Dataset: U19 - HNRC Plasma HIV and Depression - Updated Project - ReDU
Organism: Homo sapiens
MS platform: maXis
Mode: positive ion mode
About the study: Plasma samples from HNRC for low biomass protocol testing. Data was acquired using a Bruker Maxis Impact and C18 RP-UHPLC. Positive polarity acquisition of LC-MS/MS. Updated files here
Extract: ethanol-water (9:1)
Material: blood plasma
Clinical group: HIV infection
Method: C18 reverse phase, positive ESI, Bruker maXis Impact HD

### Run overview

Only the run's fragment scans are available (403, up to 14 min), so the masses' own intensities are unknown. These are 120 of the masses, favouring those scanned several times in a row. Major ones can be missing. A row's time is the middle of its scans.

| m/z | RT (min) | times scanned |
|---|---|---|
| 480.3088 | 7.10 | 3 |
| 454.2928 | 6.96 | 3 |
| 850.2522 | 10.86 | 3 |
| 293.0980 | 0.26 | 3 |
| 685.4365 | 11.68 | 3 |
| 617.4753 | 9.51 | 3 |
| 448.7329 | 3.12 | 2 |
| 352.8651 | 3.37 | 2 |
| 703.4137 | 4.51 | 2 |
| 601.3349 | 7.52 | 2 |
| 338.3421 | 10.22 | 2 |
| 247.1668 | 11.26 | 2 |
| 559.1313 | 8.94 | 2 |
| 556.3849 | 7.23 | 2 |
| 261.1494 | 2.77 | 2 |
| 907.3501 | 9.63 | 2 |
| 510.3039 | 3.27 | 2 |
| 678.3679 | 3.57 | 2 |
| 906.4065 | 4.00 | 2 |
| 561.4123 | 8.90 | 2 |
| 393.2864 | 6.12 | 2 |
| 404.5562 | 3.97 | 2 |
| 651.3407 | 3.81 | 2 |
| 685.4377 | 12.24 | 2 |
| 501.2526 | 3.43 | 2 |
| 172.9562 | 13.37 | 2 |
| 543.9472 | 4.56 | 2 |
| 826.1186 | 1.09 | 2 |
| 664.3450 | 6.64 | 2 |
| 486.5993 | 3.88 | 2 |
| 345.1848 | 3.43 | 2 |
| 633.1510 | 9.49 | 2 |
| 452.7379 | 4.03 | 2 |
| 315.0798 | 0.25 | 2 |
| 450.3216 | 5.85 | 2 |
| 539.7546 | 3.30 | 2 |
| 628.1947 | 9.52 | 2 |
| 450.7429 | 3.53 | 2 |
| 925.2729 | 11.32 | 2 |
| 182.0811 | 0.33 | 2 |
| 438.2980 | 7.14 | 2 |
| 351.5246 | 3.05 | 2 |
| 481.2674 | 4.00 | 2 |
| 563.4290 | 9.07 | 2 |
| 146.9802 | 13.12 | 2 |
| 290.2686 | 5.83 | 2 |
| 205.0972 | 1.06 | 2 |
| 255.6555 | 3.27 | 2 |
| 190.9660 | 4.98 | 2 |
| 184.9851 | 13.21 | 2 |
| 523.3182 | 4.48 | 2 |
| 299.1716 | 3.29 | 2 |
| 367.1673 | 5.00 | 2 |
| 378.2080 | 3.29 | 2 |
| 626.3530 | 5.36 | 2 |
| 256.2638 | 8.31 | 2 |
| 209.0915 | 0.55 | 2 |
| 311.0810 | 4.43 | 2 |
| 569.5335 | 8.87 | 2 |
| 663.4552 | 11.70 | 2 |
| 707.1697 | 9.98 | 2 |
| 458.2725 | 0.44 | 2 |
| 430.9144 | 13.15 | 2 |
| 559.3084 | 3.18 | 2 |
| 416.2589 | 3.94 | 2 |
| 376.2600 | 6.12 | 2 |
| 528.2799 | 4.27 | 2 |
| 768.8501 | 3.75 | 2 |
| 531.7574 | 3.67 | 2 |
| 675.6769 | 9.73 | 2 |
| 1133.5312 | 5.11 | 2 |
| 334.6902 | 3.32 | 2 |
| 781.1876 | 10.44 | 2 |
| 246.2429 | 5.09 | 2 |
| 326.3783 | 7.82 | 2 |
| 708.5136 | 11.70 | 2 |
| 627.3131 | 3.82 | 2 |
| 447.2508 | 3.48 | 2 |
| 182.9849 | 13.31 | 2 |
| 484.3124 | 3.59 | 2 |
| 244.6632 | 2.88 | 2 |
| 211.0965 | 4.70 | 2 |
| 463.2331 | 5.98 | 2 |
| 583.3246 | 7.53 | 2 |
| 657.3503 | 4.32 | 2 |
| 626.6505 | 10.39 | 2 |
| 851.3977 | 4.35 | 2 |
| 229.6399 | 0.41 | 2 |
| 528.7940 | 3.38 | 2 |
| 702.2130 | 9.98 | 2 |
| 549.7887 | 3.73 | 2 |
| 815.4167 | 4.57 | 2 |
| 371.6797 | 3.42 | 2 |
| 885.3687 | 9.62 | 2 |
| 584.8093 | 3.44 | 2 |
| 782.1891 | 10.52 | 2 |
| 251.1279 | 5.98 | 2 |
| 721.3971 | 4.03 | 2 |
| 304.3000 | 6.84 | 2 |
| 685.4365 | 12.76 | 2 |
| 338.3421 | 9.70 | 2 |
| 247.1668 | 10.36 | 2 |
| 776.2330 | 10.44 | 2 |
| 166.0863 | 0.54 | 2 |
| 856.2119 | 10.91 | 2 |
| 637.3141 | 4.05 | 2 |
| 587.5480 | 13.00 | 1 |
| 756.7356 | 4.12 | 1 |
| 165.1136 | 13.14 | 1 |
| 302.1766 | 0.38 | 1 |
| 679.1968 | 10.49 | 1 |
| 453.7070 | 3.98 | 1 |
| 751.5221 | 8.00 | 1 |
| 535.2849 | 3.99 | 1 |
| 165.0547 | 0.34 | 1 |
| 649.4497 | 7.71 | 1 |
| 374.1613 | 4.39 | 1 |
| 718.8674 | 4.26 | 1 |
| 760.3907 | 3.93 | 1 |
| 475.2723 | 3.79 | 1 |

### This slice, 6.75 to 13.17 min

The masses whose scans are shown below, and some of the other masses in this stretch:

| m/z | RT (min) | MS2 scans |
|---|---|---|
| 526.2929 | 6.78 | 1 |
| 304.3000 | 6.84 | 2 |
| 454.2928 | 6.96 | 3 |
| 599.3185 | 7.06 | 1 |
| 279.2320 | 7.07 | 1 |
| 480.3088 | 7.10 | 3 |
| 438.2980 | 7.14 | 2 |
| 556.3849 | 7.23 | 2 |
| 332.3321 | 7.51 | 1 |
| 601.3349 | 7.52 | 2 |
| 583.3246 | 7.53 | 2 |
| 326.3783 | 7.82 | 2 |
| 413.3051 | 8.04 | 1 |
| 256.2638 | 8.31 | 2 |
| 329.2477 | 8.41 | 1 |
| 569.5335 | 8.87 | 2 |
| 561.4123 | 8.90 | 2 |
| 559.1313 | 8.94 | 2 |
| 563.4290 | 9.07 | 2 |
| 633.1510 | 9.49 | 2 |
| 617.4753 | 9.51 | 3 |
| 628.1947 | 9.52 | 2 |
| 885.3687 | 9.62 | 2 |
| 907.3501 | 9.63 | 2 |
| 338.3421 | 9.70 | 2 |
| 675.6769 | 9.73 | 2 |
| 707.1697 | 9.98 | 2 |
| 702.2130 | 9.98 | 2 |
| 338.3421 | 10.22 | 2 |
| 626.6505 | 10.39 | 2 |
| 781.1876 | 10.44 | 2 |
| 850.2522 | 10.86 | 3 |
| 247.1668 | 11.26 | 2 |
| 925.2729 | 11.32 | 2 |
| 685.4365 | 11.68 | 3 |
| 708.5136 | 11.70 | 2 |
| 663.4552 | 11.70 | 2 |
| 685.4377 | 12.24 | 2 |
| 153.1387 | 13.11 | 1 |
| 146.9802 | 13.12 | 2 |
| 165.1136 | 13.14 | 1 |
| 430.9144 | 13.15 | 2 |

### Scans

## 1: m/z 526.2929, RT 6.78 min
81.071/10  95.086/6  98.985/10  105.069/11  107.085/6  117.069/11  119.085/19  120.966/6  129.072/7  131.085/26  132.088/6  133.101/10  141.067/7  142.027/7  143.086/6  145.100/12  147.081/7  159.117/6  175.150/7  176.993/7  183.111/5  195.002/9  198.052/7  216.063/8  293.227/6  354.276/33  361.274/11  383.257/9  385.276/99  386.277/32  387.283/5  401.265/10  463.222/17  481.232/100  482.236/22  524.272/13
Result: Fragments are those of a lysophosphatidylethanolamine. Mass fits LPE 22:6, C27H44NO7P, as [M+H]+.
Fragment ions: 81.071: C6H9+ | 95.086: C7H11+ | 105.069: C8H9+ | 107.085: C8H11+ | 117.069: C9H9+ | 119.085: C9H11+ | 131.085: C10H11+ | 133.101: C10H13+ | 141.067: C4H14O3P+ | 142.027: C2H9NO4P+ | 143.086: C11H11+ | 147.081: C10H11O+ | 159.117: C12H15+ | 198.052: C5H13NO5P+ | 216.063: C5H15NO6P+ | 293.227: C22H29+ | 361.274: C23H37O3+ | 383.257: C18H40O6P+

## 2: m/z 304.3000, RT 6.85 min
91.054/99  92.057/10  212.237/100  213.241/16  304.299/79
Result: Benzododecinium, CCCCCCCCCCCC[N+](C)(C)Cc1ccccc1 or a close isomer (C21H38N, [M]+). Class: Benzene and substituted derivatives.
Fragment ions: 91.054: C7H7+ | 212.237: C14H30N+ | 304.299: C21H38N+ precursor

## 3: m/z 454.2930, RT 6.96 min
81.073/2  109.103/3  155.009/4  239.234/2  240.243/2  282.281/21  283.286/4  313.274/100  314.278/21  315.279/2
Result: Fragments are those of a lysophosphatidylethanolamine. Mass fits LPE 16:0, C21H44NO7P, as [M+H]+.
Fragment ions: 313.274: C19H37O3+

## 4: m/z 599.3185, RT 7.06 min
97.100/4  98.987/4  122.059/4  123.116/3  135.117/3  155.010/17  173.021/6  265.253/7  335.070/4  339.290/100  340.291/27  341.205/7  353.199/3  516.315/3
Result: Likely formula C27H51O12P ([M+H]+, ion C27H52O12P+). Class: Glycerophospholipids.
Fragment ions: 155.010: C3H8O5P+ | 173.021: C3H10O6P+ | 265.253: C18H33O+ | 339.290: C21H39O3+

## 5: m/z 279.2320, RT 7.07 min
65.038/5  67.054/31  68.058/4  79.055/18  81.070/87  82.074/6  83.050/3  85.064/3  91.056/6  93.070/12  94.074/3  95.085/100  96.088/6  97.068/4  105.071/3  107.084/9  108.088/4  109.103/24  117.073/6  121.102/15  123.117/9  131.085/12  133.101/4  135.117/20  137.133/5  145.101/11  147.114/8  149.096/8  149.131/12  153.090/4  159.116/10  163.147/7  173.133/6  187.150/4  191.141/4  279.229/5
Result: Ion formula C18H31O2+; adduct and structure open. Class: Fatty Acyls.
Fragment ions: 65.038: C5H5+ | 67.054: C5H7+ | 79.055: C6H7+ | 81.070: C6H9+ | 93.070: C7H9+ | 95.085: C7H11+ | 121.102: C9H13+ | 123.117: C9H15+ | 131.085: C10H11+ | 133.101: C10H13+ | 135.117: C10H15+ | 137.133: C10H17+ | 145.101: C11H13+ | 149.096: C10H13O+ | 163.147: C12H19+ | 279.229: C18H31O2+ precursor

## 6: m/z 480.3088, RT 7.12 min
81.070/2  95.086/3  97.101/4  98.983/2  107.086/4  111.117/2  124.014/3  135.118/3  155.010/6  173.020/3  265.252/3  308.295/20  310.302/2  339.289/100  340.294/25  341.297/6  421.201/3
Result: Lipid: LPE 18:1 (C23H46NO7P, [M+H]+). Double-bond position and branching are not determined.
Fragment ions: 97.101: C7H13+ | 155.010: C3H8O5P+ | 308.295: C20H38NO+ | 339.289: C21H39O3+

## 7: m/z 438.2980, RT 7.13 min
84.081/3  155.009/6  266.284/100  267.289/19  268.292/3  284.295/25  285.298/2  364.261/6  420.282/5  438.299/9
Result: C21H44NO6P, seen as [M+H]+: LPE O-16:1. Compound class: ether lysophosphatidylethanolamine.
Fragment ions: 84.081: C5H10N+ | 266.284: C18H36N+ | 284.295: C18H38NO+ | 364.261: C18H39NO4P+ | 438.299: C21H45NO6P+ precursor

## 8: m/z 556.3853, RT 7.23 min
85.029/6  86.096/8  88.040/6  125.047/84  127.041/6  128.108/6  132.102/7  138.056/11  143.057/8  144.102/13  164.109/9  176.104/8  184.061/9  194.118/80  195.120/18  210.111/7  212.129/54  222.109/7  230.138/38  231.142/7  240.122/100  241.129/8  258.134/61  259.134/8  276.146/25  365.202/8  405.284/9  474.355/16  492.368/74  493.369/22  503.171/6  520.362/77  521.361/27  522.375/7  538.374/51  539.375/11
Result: Likely formula C30H53NO8 ([M+H]+, ion C30H54NO8+).
Fragment ions: 85.029: C4H5O2+ | 86.096: C5H12N+ | 88.040: C3H6NO2+ | 125.047: C6H7NO2+• | 128.108: C7H14NO+ | 132.102: C6H14NO2+ | 138.056: C7H8NO2+ | 144.102: C7H14NO2+ | 184.061: C8H10NO4+ | 194.118: C11H16NO2+ | 230.138: C11H20NO4+ | 240.122: C12H18NO4+ | 241.129: C9H21O7+ | 258.134: C12H20NO5+ | 259.134: C16H19O3+ | 405.284: C21H41O7+ | 492.368: C29H50NO5+ | 520.362: C30H50NO6+ | 538.374: C30H52NO7+

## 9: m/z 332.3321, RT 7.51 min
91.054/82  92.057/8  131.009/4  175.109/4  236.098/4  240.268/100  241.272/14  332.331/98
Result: Benzyl-dimethyl-tetradecylammonium, CCCCCCCCCCCCCC[N+](C)(C)Cc1ccccc1 or a close isomer (C23H42N, [M]+). Class: Benzene and substituted derivatives.
Fragment ions: 91.054: C7H7+ | 240.268: C16H34N+ | 332.331: C23H42N+ precursor

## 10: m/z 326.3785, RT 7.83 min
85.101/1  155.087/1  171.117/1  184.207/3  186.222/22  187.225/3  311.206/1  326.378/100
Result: Didecyl-dimethylammonium, CCCCCCCCCC[N+](C)(C)CCCCCCCCCC or a close isomer (C22H48N, [M]+). Class: Organonitrogen compounds.
Fragment ions: 186.222: C12H28N+ | 326.378: C22H48N+ precursor

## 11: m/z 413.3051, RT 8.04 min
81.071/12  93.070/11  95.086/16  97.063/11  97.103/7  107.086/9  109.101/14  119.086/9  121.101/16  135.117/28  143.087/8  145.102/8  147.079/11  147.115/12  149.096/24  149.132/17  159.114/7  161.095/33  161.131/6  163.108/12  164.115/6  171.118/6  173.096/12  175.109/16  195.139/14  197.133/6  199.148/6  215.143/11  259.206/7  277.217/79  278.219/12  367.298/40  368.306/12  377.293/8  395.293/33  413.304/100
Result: Likely formula C27H40O3 ([M+H]+, ion C27H41O3+). Class: Steroids and steroid derivatives.
Fragment ions: 81.071: C6H9+ | 93.070: C7H9+ | 107.086: C8H11+ | 109.101: C8H13+ | 119.086: C9H11+ | 121.101: C9H13+ | 135.117: C10H15+ | 145.102: C11H13+ | 149.096: C10H13O+ | 149.132: C11H17+ | 161.095: C11H13O+ | 173.096: C12H13O+ | 195.139: C12H19O2+ | 197.133: C15H17+ | 199.148: C15H19+ | 215.143: C15H19O+ | 259.206: C18H27O+ | 277.217: C18H29O2+ | 413.304: C27H41O3+ precursor
Candidates for C27H40O3 [M+H]+, with the chance of each: CC(CCCC(C)C1CCC2C3C=CC4=CC(=O)CCC4(C)C3CCC12C)C(=O)O (in silico) 0.15 | COC(=O)CCCCC(C)C1CCC2C3C=CC4=CC(=O)CCC4(C)C3CCC12C 0.04 | none of these 0.81

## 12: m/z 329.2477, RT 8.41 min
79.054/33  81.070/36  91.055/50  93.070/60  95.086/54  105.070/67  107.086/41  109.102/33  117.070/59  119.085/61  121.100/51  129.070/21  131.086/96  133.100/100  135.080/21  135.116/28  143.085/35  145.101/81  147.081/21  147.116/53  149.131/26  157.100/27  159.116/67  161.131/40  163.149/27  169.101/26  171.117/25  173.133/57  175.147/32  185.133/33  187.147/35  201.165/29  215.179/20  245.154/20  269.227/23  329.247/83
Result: Ion formula C22H33O2+; adduct and structure open.
Fragment ions: 79.054: C6H7+ | 81.070: C6H9+ | 91.055: C7H7+ | 93.070: C7H9+ | 95.086: C7H11+ | 105.070: C8H9+ | 107.086: C8H11+ | 109.102: C8H13+ | 117.070: C9H9+ | 119.085: C9H11+ | 121.100: C9H13+ | 129.070: C10H9+ | 131.086: C10H11+ | 133.100: C10H13+ | 135.080: C9H11O+ | 135.116: C10H15+ | 143.085: C11H11+ | 145.101: C11H13+ | 147.116: C11H15+ | 159.116: C12H15+ | 163.149: C12H19+ | 169.101: C13H13+ | 171.117: C13H15+ | 173.133: C13H17+ | 185.133: C14H17+ | 187.147: C14H19+ | 215.179: C16H23+ | 245.154: C16H21O2+ | 269.227: C20H29+ | 329.247: C22H33O2+ precursor

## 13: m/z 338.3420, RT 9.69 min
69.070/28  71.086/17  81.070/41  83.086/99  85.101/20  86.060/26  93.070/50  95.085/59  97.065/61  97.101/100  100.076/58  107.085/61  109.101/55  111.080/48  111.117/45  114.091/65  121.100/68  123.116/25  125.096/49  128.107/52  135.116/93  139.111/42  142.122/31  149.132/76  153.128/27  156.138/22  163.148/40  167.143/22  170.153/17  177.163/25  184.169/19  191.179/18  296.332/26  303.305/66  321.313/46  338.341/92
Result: Ion formula C22H44NO+; adduct and structure open. Class: Fatty Acyls.
Fragment ions: 69.070: C5H9+ | 71.086: C5H11+ | 81.070: C6H9+ | 83.086: C6H11+ | 85.101: C6H13+ | 86.060: C4H8NO+ | 93.070: C7H9+ | 95.085: C7H11+ | 97.065: C6H9O+ | 97.101: C7H13+ | 100.076: C5H10NO+ | 107.085: C8H11+ | 109.101: C8H13+ | 111.080: C7H11O+ | 111.117: C8H15+ | 114.091: C6H12NO+ | 121.100: C9H13+ | 125.096: C8H13O+ | 128.107: C7H14NO+ | 135.116: C10H15+ | 139.111: C9H15O+ | 142.122: C8H16NO+ | 149.132: C11H17+ | 153.128: C10H17O+ | 156.138: C9H18NO+ | 163.148: C12H19+ | 167.143: C11H19O+ | 170.153: C10H20NO+ | 184.169: C11H22NO+ | 303.305: C22H39+ | 338.341: C22H44NO+ precursor

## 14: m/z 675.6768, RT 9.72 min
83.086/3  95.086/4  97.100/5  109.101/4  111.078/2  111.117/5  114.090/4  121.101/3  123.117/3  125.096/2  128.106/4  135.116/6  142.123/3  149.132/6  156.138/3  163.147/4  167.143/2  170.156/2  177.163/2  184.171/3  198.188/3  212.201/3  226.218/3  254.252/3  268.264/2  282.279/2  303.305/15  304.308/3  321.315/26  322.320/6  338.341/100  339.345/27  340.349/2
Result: Ion formula C44H87N2O2+; adduct and structure open. Class: Fatty Acyls.
Fragment ions: 95.086: C7H11+ | 97.100: C7H13+ | 109.101: C8H13+ | 111.117: C8H15+ | 114.090: C6H12NO+ | 128.106: C7H14NO+ | 135.116: C10H15+ | 149.132: C11H17+ | 303.305: C22H39+ | 321.315: C22H41O+ | 338.341: C22H44NO+

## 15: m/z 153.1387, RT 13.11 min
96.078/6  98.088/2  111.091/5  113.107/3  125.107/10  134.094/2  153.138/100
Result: Ion formula C9H17N2+; adduct and structure open. Class: Azepanes.
Fragment ions: 111.091: C6H11N2+ | 113.107: C6H13N2+ | 125.107: C7H13N2+ | 153.138: C9H17N2+ precursor

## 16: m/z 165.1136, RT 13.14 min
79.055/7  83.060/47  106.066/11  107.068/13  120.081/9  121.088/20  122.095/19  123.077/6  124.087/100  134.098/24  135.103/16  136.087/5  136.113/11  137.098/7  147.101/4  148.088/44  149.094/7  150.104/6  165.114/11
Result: Ion formula C8H13N4+; adduct and structure open.
Fragment ions: 79.055: C6H7+ | 83.060: C4H7N2+ | 106.066: C7H8N+ | 124.087: C6H10N3+ | 136.087: C7H10N3+ | 148.088: C8H10N3+ | 165.114: C8H13N4+ precursor

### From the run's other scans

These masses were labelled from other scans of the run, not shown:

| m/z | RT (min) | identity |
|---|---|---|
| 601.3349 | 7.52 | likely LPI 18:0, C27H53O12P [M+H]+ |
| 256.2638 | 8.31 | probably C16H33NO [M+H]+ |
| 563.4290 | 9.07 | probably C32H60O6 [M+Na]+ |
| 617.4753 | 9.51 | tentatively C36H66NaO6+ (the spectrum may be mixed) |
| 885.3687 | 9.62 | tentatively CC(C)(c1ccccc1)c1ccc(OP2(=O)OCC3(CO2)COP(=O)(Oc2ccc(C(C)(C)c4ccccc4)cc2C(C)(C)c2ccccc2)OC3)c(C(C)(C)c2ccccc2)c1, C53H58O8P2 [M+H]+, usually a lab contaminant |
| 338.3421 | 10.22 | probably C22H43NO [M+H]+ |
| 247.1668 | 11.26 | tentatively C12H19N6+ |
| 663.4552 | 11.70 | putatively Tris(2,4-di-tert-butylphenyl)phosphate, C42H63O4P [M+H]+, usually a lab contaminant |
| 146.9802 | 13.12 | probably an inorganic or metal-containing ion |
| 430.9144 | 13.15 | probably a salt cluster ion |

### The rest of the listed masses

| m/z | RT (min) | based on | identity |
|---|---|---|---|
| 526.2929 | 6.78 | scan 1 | LPE 22:6, C27H44NO7P [M+H]+ |
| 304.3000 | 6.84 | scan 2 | Benzododecinium or an isomer, C21H38N [M]+, usually a lab contaminant |
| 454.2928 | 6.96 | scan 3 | LPE 16:0, C21H44NO7P [M+H]+ |
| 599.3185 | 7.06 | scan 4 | probably C27H51O12P [M+H]+ |
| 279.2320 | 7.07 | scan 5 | C18H31O2+ |
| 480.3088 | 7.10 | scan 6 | LPE 18:1, C23H46NO7P [M+H]+ |
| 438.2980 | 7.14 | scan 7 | putatively LPE O-16:1, C21H44NO6P [M+H]+ |
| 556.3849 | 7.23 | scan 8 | probably C30H53NO8 [M+H]+ |
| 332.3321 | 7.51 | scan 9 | Benzyl-dimethyl-tetradecylammonium or an isomer, C23H42N [M]+, usually a lab contaminant |
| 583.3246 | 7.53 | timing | probably [M+H-H2O]+ of the molecule that gives 601.3349 (likely LPI 18:0) |
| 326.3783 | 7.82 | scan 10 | Didecyl-dimethylammonium or an isomer, C22H48N [M]+, usually a lab contaminant |
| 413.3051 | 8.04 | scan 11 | probably C27H40O3 [M+H]+ |
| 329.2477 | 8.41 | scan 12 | C22H33O2+ |
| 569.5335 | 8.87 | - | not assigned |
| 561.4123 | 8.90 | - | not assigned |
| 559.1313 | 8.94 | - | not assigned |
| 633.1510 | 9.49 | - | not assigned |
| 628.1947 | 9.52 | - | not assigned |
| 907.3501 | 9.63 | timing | probably [M+Na]+ of the molecule that gives 885.3687 (C53H58O8P2), usually a lab contaminant |
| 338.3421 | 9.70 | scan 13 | C22H44NO+ |
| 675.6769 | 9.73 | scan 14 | C44H87N2O2+ |
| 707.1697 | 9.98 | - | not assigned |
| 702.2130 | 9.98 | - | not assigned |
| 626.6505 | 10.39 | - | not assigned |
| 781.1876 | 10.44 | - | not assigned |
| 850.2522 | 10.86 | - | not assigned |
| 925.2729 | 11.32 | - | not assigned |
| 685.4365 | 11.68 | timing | probably [M+Na]+ of the molecule that gives 663.4552 (putatively Tris(2,4-di-tert-butylphenyl)phosphate), usually a lab contaminant |
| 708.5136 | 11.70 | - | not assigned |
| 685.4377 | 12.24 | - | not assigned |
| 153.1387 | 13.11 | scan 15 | C9H17N2+ |
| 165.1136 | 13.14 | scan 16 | C8H13N4+ |

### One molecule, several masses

- At 7.52 min, 2 masses probably come from one molecule, likely LPI 18:0 (C27H53O12P): 601.3349 [M+H]+ and 583.3246 [M+H-H2O]+.
- At 9.62 min, 2 masses probably come from one molecule, tentatively CC(C)(c1ccccc1)c1ccc(OP2(=O)OCC3(CO2)COP(=O)(Oc2ccc(C(C)(C)c4ccccc4)cc2C(C)(C)c2ccccc2)OC3)c(C(C)(C)c2ccccc2)c1 (C53H58O8P2), usually a lab contaminant: 885.3687 [M+H]+ and 907.3501 [M+Na]+.
- At 11.70 min, 2 masses probably come from one molecule, putatively Tris(2,4-di-tert-butylphenyl)phosphate (C42H63O4P), usually a lab contaminant: 663.4552 [M+H]+ and 685.4365 [M+Na]+.